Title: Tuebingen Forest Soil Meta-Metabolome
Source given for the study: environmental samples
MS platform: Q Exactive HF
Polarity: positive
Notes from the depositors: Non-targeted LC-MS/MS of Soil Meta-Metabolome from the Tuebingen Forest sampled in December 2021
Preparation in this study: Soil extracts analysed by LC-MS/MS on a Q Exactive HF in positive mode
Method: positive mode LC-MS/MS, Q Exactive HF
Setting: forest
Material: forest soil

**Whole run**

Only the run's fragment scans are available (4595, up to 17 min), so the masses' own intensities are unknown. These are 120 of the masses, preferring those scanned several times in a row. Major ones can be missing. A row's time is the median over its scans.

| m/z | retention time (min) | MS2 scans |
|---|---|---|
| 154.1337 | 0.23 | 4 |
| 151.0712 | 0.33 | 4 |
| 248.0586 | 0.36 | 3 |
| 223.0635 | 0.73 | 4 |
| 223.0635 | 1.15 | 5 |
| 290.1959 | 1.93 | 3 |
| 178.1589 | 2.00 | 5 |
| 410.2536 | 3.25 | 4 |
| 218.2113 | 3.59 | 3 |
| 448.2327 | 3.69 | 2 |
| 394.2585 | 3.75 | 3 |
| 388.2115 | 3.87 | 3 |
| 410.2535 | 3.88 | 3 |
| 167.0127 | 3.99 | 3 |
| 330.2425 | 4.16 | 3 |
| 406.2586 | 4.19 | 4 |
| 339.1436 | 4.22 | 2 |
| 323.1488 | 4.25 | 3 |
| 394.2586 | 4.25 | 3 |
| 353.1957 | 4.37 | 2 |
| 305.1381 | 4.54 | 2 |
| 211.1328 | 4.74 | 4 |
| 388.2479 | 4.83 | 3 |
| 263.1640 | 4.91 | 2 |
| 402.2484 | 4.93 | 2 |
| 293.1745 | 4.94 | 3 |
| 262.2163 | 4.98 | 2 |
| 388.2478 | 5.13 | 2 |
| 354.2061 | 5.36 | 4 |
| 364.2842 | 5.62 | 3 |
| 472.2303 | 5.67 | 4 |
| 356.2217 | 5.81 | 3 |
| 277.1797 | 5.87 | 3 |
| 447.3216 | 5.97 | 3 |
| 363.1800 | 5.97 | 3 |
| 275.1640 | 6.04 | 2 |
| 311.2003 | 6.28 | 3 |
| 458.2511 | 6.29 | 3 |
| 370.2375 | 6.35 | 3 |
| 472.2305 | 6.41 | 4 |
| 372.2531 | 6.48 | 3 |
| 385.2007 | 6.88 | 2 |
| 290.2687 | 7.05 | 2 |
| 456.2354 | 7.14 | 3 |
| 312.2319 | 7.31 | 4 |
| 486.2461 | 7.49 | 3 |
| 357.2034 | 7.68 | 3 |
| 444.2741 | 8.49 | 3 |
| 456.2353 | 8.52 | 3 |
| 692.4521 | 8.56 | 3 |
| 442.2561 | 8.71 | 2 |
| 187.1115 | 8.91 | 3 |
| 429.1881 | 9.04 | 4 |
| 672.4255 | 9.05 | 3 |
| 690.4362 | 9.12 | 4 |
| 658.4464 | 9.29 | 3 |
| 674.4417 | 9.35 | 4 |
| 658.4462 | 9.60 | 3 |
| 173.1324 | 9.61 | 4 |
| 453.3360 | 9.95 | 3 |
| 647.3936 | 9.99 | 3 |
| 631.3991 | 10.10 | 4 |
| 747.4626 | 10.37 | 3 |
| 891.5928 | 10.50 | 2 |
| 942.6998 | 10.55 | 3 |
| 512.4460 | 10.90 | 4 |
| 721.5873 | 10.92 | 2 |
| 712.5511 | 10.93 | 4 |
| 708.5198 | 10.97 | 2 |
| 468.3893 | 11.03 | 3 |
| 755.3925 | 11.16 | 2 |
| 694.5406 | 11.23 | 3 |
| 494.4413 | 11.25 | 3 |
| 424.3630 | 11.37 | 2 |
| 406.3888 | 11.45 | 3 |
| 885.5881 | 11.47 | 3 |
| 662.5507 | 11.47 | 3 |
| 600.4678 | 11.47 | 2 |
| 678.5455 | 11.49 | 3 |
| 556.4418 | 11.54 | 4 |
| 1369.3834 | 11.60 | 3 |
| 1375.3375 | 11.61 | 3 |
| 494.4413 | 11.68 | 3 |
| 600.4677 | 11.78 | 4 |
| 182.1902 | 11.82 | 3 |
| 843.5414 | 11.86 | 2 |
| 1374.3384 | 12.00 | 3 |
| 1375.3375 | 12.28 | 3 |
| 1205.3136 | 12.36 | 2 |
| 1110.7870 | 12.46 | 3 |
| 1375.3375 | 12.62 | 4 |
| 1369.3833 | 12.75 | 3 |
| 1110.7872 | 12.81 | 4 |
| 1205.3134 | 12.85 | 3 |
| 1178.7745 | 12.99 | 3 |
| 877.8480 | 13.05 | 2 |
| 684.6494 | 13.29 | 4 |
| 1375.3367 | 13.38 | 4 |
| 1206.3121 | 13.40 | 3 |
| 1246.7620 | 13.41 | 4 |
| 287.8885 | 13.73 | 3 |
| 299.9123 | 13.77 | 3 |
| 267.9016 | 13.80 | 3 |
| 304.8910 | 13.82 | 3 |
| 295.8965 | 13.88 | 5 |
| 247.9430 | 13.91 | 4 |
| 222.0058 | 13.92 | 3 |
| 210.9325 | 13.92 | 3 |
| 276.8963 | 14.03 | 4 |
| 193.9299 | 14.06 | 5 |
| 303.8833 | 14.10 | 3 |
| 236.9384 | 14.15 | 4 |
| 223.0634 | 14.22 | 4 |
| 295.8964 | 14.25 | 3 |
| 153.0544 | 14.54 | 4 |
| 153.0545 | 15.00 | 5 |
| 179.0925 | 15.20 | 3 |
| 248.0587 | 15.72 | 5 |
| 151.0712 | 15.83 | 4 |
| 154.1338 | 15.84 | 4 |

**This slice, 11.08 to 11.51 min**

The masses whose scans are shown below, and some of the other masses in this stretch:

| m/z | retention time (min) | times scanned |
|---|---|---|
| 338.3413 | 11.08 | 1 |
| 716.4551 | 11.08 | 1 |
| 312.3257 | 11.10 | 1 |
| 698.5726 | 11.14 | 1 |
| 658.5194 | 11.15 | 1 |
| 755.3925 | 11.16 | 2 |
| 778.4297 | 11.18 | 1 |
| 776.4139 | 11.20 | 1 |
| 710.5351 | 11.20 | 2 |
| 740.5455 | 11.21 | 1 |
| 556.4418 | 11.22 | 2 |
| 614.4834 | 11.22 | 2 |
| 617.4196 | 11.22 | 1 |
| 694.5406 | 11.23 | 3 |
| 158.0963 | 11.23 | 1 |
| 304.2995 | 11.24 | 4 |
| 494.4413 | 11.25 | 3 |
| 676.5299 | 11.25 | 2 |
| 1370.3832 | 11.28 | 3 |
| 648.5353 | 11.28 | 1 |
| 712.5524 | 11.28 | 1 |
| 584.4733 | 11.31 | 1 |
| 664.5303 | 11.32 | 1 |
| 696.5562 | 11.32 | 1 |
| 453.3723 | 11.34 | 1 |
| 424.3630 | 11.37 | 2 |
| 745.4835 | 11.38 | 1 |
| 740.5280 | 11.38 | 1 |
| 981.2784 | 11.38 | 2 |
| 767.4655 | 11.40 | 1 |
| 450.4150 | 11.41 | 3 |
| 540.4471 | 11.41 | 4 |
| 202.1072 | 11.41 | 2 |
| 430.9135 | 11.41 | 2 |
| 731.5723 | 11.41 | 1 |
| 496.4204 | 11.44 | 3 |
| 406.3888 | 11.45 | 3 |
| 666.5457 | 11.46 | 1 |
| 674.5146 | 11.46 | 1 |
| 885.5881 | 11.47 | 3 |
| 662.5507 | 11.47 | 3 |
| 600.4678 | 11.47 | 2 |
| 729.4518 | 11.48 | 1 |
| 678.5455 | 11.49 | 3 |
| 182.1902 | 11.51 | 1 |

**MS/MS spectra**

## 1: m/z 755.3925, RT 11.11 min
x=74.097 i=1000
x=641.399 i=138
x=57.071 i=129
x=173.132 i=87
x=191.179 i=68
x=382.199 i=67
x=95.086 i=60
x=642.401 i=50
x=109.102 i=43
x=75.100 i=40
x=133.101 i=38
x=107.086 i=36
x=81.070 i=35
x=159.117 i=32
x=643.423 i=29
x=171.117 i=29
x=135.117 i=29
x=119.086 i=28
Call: Fragments with one fitting formula: 95.086 C7H11+.

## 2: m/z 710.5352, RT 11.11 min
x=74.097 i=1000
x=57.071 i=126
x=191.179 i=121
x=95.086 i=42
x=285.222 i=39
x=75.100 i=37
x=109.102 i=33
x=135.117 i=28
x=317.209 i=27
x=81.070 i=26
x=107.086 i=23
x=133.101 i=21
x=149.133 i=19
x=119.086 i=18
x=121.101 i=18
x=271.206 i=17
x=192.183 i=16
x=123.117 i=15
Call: Best ion formula, uncertain: C44H72NO6+. Confidence 0.59.
Fragment ions:
  191.179 C14H23+
  95.086 C7H11+
  57.071 C4H9+

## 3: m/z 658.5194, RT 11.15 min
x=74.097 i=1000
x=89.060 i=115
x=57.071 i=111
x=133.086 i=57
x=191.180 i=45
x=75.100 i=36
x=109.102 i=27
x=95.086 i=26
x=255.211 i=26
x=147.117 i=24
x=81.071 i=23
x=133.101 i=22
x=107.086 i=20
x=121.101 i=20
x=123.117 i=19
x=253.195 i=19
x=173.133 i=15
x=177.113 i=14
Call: Fragments with one fitting formula: 89.060 C4H9O2+.

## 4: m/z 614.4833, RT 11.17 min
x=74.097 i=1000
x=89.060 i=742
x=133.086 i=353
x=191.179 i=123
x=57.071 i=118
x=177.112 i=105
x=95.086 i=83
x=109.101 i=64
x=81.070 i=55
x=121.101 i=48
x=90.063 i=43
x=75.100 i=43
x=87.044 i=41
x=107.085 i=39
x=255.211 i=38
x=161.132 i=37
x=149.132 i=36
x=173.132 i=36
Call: Best ion formula, uncertain: C31H68NO10+. This scan alone may not settle the call. Confidence 0.74.
Fragment ions:
  191.179 C14H23+
  177.112 C8H17O4+
  109.101 C8H13+
  95.086 C7H11+
  89.060 C4H9O2+
  87.044 C4H7O2+
  81.070 C6H9+
  57.071 C4H9+

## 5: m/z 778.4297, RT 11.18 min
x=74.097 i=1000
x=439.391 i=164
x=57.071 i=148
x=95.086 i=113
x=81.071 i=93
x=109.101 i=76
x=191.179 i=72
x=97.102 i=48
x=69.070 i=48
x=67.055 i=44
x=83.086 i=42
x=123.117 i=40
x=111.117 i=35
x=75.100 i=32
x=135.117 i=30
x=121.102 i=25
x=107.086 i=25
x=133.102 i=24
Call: Fragments with one fitting formula: 109.101 C8H13+, 95.086 C7H11+.

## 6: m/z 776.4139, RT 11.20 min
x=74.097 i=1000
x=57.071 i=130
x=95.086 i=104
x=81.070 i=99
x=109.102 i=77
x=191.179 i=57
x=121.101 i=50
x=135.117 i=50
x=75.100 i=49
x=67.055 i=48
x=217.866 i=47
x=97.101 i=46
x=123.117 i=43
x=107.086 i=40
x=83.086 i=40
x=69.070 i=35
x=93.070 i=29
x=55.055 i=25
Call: Fragments with one fitting formula: 109.102 C8H13+, 95.086 C7H11+, 81.070 C6H9+.

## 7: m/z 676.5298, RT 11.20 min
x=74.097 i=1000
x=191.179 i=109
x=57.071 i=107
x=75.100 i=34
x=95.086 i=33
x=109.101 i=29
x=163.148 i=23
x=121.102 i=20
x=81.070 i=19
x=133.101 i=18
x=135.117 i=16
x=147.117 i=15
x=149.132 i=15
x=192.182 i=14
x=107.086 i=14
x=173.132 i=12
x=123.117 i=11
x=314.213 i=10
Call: Best ion formula, uncertain: C44H70NO4+. Confidence 0.53.
Fragment ions:
  191.179 C14H23+
  57.071 C4H9+

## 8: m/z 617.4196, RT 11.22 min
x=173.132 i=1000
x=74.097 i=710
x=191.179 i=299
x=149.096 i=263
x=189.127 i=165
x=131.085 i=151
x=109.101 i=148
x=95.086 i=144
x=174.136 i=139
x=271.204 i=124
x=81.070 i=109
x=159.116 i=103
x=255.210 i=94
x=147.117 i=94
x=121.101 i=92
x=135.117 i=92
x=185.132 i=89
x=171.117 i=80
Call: Best ion formula, uncertain: C40H57O5+. This spectrum alone may not be enough to confirm it. Confidence 0.58.
Fragment ions:
  255.210 C19H27+
  191.179 C14H23+
  189.127 C13H17O+
  185.132 C14H17+
  149.096 C10H13O+
  109.101 C8H13+
  95.086 C7H11+
  81.070 C6H9+

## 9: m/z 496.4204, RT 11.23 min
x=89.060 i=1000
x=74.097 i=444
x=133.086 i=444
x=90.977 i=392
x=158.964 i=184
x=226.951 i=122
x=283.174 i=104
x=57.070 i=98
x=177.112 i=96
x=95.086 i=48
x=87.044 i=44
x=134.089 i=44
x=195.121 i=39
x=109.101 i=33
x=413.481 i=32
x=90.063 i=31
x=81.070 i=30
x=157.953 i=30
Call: Ion formula C26H58NO7+; adduct and structure open. Confidence 0.96.
Fragment ions:
  95.086 C7H11+
  87.044 C4H7O2+
  57.070 C4H9+

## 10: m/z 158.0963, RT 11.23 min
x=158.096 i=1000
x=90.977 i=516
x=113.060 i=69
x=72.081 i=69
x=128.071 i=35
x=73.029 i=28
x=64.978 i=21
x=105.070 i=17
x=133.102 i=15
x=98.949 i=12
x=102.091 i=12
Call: Best ion formula, uncertain: C11H12N+. Possibly formed in the source.

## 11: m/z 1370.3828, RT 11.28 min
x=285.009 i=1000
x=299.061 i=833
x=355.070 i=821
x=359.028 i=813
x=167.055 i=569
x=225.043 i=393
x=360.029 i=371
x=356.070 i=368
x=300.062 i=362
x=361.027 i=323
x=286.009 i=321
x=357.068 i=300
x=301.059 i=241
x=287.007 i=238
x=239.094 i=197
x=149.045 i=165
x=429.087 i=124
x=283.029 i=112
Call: Likely siloxane background ion. Confidence 0.95.

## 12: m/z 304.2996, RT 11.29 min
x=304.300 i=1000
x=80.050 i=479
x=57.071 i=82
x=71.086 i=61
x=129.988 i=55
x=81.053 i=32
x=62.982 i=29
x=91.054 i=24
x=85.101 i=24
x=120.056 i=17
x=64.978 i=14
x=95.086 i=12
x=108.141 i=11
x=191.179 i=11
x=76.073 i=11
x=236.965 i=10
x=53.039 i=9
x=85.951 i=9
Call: Cetylpyridinium, CCCCCCCCCCCCCCCC[n+]1ccccc1 or a close isomer (C21H38N, [M]+). Confidence 0.91. Class: Pyridines and derivatives.
Fragment ions:
  304.300 C21H38N+ (precursor)
  91.054 C7H7+
  85.101 C6H13+
  80.050 C5H6N+
  71.086 C5H11+
  57.071 C4H9+

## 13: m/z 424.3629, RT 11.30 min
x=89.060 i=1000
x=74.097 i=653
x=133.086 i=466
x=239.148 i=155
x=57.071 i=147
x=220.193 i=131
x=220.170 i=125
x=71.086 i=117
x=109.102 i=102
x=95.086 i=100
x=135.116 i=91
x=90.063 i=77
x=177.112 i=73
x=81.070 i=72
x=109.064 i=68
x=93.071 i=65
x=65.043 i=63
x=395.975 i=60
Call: Ion formula C22H50NO6+; adduct and structure open. Confidence 0.98.
Fragment ions:
  220.170 C14H22NO+
  109.102 C8H13+
  109.064 C7H9O+
  95.086 C7H11+
  93.071 C7H9+
  81.070 C6H9+
  71.086 C5H11+
  57.071 C4H9+

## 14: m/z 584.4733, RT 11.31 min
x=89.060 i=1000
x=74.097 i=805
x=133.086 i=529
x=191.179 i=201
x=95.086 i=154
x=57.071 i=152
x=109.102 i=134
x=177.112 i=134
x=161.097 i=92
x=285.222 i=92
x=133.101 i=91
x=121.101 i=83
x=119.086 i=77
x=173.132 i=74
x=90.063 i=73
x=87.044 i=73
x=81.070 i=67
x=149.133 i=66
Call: Ion formula C30H66NO9+; adduct and structure open. Confidence 0.97. Class: Organooxygen compounds.
Fragment ions:
  285.222 C20H29O+
  191.179 C14H23+
  177.112 C8H17O4+
  161.097 C11H13O+
  149.133 C11H17+
  119.086 C9H11+
  109.102 C8H13+
  95.086 C7H11+
  89.060 C4H9O2+
  87.044 C4H7O2+
  81.070 C6H9+
  57.071 C4H9+

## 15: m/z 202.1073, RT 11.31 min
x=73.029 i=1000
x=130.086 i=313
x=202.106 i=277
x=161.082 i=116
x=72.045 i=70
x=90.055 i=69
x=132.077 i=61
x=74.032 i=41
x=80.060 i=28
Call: Ion formula C9H16NO4+; adduct and structure open. Confidence 0.99.
Fragment ions:
  202.106 C9H16NO4+ (precursor)
  130.086 C6H12NO2+ (loss of C3H4O2)
  90.055 C3H8NO2+
  73.029 C3H5O2+
  72.045 C3H6NO+

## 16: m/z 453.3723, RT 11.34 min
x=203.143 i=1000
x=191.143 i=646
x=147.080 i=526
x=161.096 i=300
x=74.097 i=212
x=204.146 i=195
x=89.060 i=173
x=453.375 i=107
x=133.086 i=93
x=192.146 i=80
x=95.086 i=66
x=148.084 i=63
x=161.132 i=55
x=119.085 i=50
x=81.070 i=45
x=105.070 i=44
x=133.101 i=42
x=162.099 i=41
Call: Best ion formula, uncertain: C31H49O2+. Confidence 0.63.
Fragment ions:
  453.375 C31H49O2+ (precursor)
  203.143 C14H19O+
  191.143 C13H19O+
  161.132 C12H17+
  161.096 C11H13O+
  147.080 C10H11O+
  119.085 C9H11+
  105.070 C8H9+
  95.086 C7H11+
  81.070 C6H9+

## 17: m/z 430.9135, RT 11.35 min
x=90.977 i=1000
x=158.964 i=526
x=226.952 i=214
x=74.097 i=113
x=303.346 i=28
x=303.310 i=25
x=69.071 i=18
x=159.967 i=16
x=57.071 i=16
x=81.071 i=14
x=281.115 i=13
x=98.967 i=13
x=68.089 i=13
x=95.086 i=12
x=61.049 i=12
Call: Likely salt cluster ion. Confidence 0.84.

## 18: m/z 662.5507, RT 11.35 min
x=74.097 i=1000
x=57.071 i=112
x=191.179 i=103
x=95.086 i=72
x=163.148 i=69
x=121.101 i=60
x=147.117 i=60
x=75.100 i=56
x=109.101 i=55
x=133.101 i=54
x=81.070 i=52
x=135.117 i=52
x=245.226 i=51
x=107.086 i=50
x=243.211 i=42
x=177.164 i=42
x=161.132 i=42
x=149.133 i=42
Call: Fragments with one fitting formula: 163.148 C12H19+, 109.101 C8H13+, 107.086 C8H11+, 95.086 C7H11+, 81.070 C6H9+.

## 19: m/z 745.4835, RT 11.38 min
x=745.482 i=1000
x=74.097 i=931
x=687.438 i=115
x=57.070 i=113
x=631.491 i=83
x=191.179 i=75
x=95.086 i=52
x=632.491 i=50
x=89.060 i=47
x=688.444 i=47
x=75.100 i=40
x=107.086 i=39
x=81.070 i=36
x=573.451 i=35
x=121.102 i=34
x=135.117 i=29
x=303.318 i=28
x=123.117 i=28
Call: Fragments with one fitting formula: 95.086 C7H11+, 89.060 C4H9O2+.

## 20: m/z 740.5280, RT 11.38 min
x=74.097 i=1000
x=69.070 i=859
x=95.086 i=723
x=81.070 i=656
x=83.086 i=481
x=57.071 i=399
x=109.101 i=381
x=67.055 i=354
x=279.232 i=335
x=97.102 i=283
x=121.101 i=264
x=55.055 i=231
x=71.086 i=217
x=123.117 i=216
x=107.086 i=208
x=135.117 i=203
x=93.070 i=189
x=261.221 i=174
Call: Fragments with one fitting formula: 123.117 C9H15+, 109.101 C8H13+, 107.086 C8H11+, 97.102 C7H13+, 95.086 C7H11+, 93.070 C7H9+.

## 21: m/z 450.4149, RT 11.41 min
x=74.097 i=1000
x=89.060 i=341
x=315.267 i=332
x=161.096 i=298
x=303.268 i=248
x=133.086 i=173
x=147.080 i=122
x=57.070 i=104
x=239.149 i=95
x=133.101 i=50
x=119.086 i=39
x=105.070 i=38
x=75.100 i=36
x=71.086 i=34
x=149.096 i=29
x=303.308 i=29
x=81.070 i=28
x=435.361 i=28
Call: Best ion formula, uncertain: C25H56NO5+. Confidence 0.66.
Fragment ions:
  57.070 C4H9+

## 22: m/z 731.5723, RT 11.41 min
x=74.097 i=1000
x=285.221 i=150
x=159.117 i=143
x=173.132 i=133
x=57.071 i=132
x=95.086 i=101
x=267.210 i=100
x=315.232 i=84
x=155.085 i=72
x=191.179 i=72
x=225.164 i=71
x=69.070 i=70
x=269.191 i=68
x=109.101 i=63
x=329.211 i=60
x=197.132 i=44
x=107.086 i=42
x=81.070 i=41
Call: Fragments with one fitting formula: 109.101 C8H13+, 95.086 C7H11+.

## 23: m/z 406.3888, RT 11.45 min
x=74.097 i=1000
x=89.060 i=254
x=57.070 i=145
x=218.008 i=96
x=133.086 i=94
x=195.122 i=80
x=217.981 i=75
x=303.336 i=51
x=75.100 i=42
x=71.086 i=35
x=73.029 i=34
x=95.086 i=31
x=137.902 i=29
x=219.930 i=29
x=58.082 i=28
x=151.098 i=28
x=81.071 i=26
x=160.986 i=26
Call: Best ion formula, uncertain: C23H52NO4+. Confidence 0.78.
Fragment ions:
  57.070 C4H9+

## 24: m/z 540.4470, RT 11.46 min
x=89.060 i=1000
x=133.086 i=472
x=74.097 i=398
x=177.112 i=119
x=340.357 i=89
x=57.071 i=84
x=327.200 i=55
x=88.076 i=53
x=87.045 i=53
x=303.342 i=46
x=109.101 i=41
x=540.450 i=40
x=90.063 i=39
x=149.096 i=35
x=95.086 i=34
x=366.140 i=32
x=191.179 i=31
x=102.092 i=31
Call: Ion formula C28H62NO8+; adduct and structure open. Confidence 0.94.
Fragment ions:
  540.450 C28H62NO8+ (precursor)
  109.101 C8H13+
  87.045 C4H7O2+
  57.071 C4H9+

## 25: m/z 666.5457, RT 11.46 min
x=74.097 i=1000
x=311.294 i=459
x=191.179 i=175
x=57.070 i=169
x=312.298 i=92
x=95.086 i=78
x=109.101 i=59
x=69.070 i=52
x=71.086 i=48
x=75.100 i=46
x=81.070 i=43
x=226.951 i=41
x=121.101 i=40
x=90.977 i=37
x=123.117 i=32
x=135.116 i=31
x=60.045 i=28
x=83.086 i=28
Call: Best ion formula, uncertain: C43H72NO4+. Confidence 0.59.
Fragment ions:
  311.294 C20H39O2+
  191.179 C14H23+
  109.101 C8H13+
  95.086 C7H11+
  81.070 C6H9+
  71.086 C5H11+
  69.070 C5H9+
  57.070 C4H9+

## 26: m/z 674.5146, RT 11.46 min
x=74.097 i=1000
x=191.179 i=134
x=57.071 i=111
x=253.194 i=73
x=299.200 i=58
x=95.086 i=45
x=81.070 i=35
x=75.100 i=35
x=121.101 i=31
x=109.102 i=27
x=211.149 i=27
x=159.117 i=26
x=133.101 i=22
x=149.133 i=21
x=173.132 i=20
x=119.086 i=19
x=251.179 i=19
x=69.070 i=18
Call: Candidate ion formulas, none certain: C44H68NO4+ 0.27. Fragments with one fitting formula: 74.097 C4H12N+.

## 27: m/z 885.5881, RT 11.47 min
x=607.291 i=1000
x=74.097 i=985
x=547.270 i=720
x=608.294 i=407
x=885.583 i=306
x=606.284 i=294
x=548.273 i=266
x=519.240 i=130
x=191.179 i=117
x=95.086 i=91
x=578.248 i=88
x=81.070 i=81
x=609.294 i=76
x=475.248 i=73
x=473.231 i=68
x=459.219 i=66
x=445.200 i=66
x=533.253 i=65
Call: Fragments with one fitting formula: 95.086 C7H11+, 81.070 C6H9+.

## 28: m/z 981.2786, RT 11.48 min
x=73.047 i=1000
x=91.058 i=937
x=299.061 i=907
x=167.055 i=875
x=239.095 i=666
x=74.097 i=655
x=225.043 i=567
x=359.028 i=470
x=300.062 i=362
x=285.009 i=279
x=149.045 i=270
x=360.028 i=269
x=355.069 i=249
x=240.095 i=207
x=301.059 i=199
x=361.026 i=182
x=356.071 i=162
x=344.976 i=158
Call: Likely siloxane background ion. Confidence 0.95.

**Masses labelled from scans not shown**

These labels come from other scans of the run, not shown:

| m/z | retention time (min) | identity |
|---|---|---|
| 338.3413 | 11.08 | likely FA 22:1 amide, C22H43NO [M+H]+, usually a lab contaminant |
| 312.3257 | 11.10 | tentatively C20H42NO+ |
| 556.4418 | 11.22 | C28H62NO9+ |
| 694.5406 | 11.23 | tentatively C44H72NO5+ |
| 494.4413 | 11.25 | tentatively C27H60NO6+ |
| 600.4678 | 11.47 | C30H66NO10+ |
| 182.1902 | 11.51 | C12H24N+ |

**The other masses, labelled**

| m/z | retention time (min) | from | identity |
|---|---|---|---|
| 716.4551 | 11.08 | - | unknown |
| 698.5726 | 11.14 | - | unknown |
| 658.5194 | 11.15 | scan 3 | unknown |
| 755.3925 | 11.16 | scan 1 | unknown |
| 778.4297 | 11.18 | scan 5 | unknown |
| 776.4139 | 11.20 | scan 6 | unknown |
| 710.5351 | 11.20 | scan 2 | tentatively C44H72NO6+ |
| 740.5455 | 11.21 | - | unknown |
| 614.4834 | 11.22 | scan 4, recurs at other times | tentatively C31H68NO10+ (perhaps background, or a peak's tail) |
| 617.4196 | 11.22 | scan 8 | tentatively C40H57O5+ |
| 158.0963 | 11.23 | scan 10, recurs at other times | tentatively C11H12N+ (perhaps background, or a peak's tail) |
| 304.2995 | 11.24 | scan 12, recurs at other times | Cetylpyridinium or an isomer, C21H38N [M]+, usually a lab contaminant (perhaps background, or a peak's tail) |
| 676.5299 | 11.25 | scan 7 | tentatively C44H70NO4+ |
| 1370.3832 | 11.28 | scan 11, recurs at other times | probably a siloxane background ion (perhaps background, or a peak's tail) |
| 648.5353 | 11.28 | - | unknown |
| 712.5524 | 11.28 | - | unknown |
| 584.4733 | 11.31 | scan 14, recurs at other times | C30H66NO9+ (perhaps background, or a peak's tail) |
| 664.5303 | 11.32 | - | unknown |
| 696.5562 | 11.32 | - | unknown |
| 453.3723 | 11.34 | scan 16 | tentatively C31H49O2+ |
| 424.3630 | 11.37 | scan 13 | C22H50NO6+ |
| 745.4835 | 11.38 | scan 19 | unknown |
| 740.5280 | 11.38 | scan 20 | unknown |
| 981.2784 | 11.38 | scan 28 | probably a siloxane background ion |
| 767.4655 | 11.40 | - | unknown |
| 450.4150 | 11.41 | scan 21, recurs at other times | tentatively C25H56NO5+ (perhaps background, or a peak's tail) |
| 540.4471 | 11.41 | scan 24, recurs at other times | C28H62NO8+ (perhaps background, or a peak's tail) |
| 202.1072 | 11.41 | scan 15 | C9H16NO4+ |
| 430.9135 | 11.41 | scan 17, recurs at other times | probably a salt cluster ion (perhaps background, or a peak's tail) |
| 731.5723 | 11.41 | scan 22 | unknown |
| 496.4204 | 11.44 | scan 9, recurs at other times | C26H58NO7+ (perhaps background, or a peak's tail) |
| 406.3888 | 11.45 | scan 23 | tentatively C23H52NO4+ |
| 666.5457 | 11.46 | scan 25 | tentatively C43H72NO4+ |
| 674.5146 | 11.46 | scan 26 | unknown |
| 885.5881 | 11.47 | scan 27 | unknown |
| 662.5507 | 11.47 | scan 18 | unknown |
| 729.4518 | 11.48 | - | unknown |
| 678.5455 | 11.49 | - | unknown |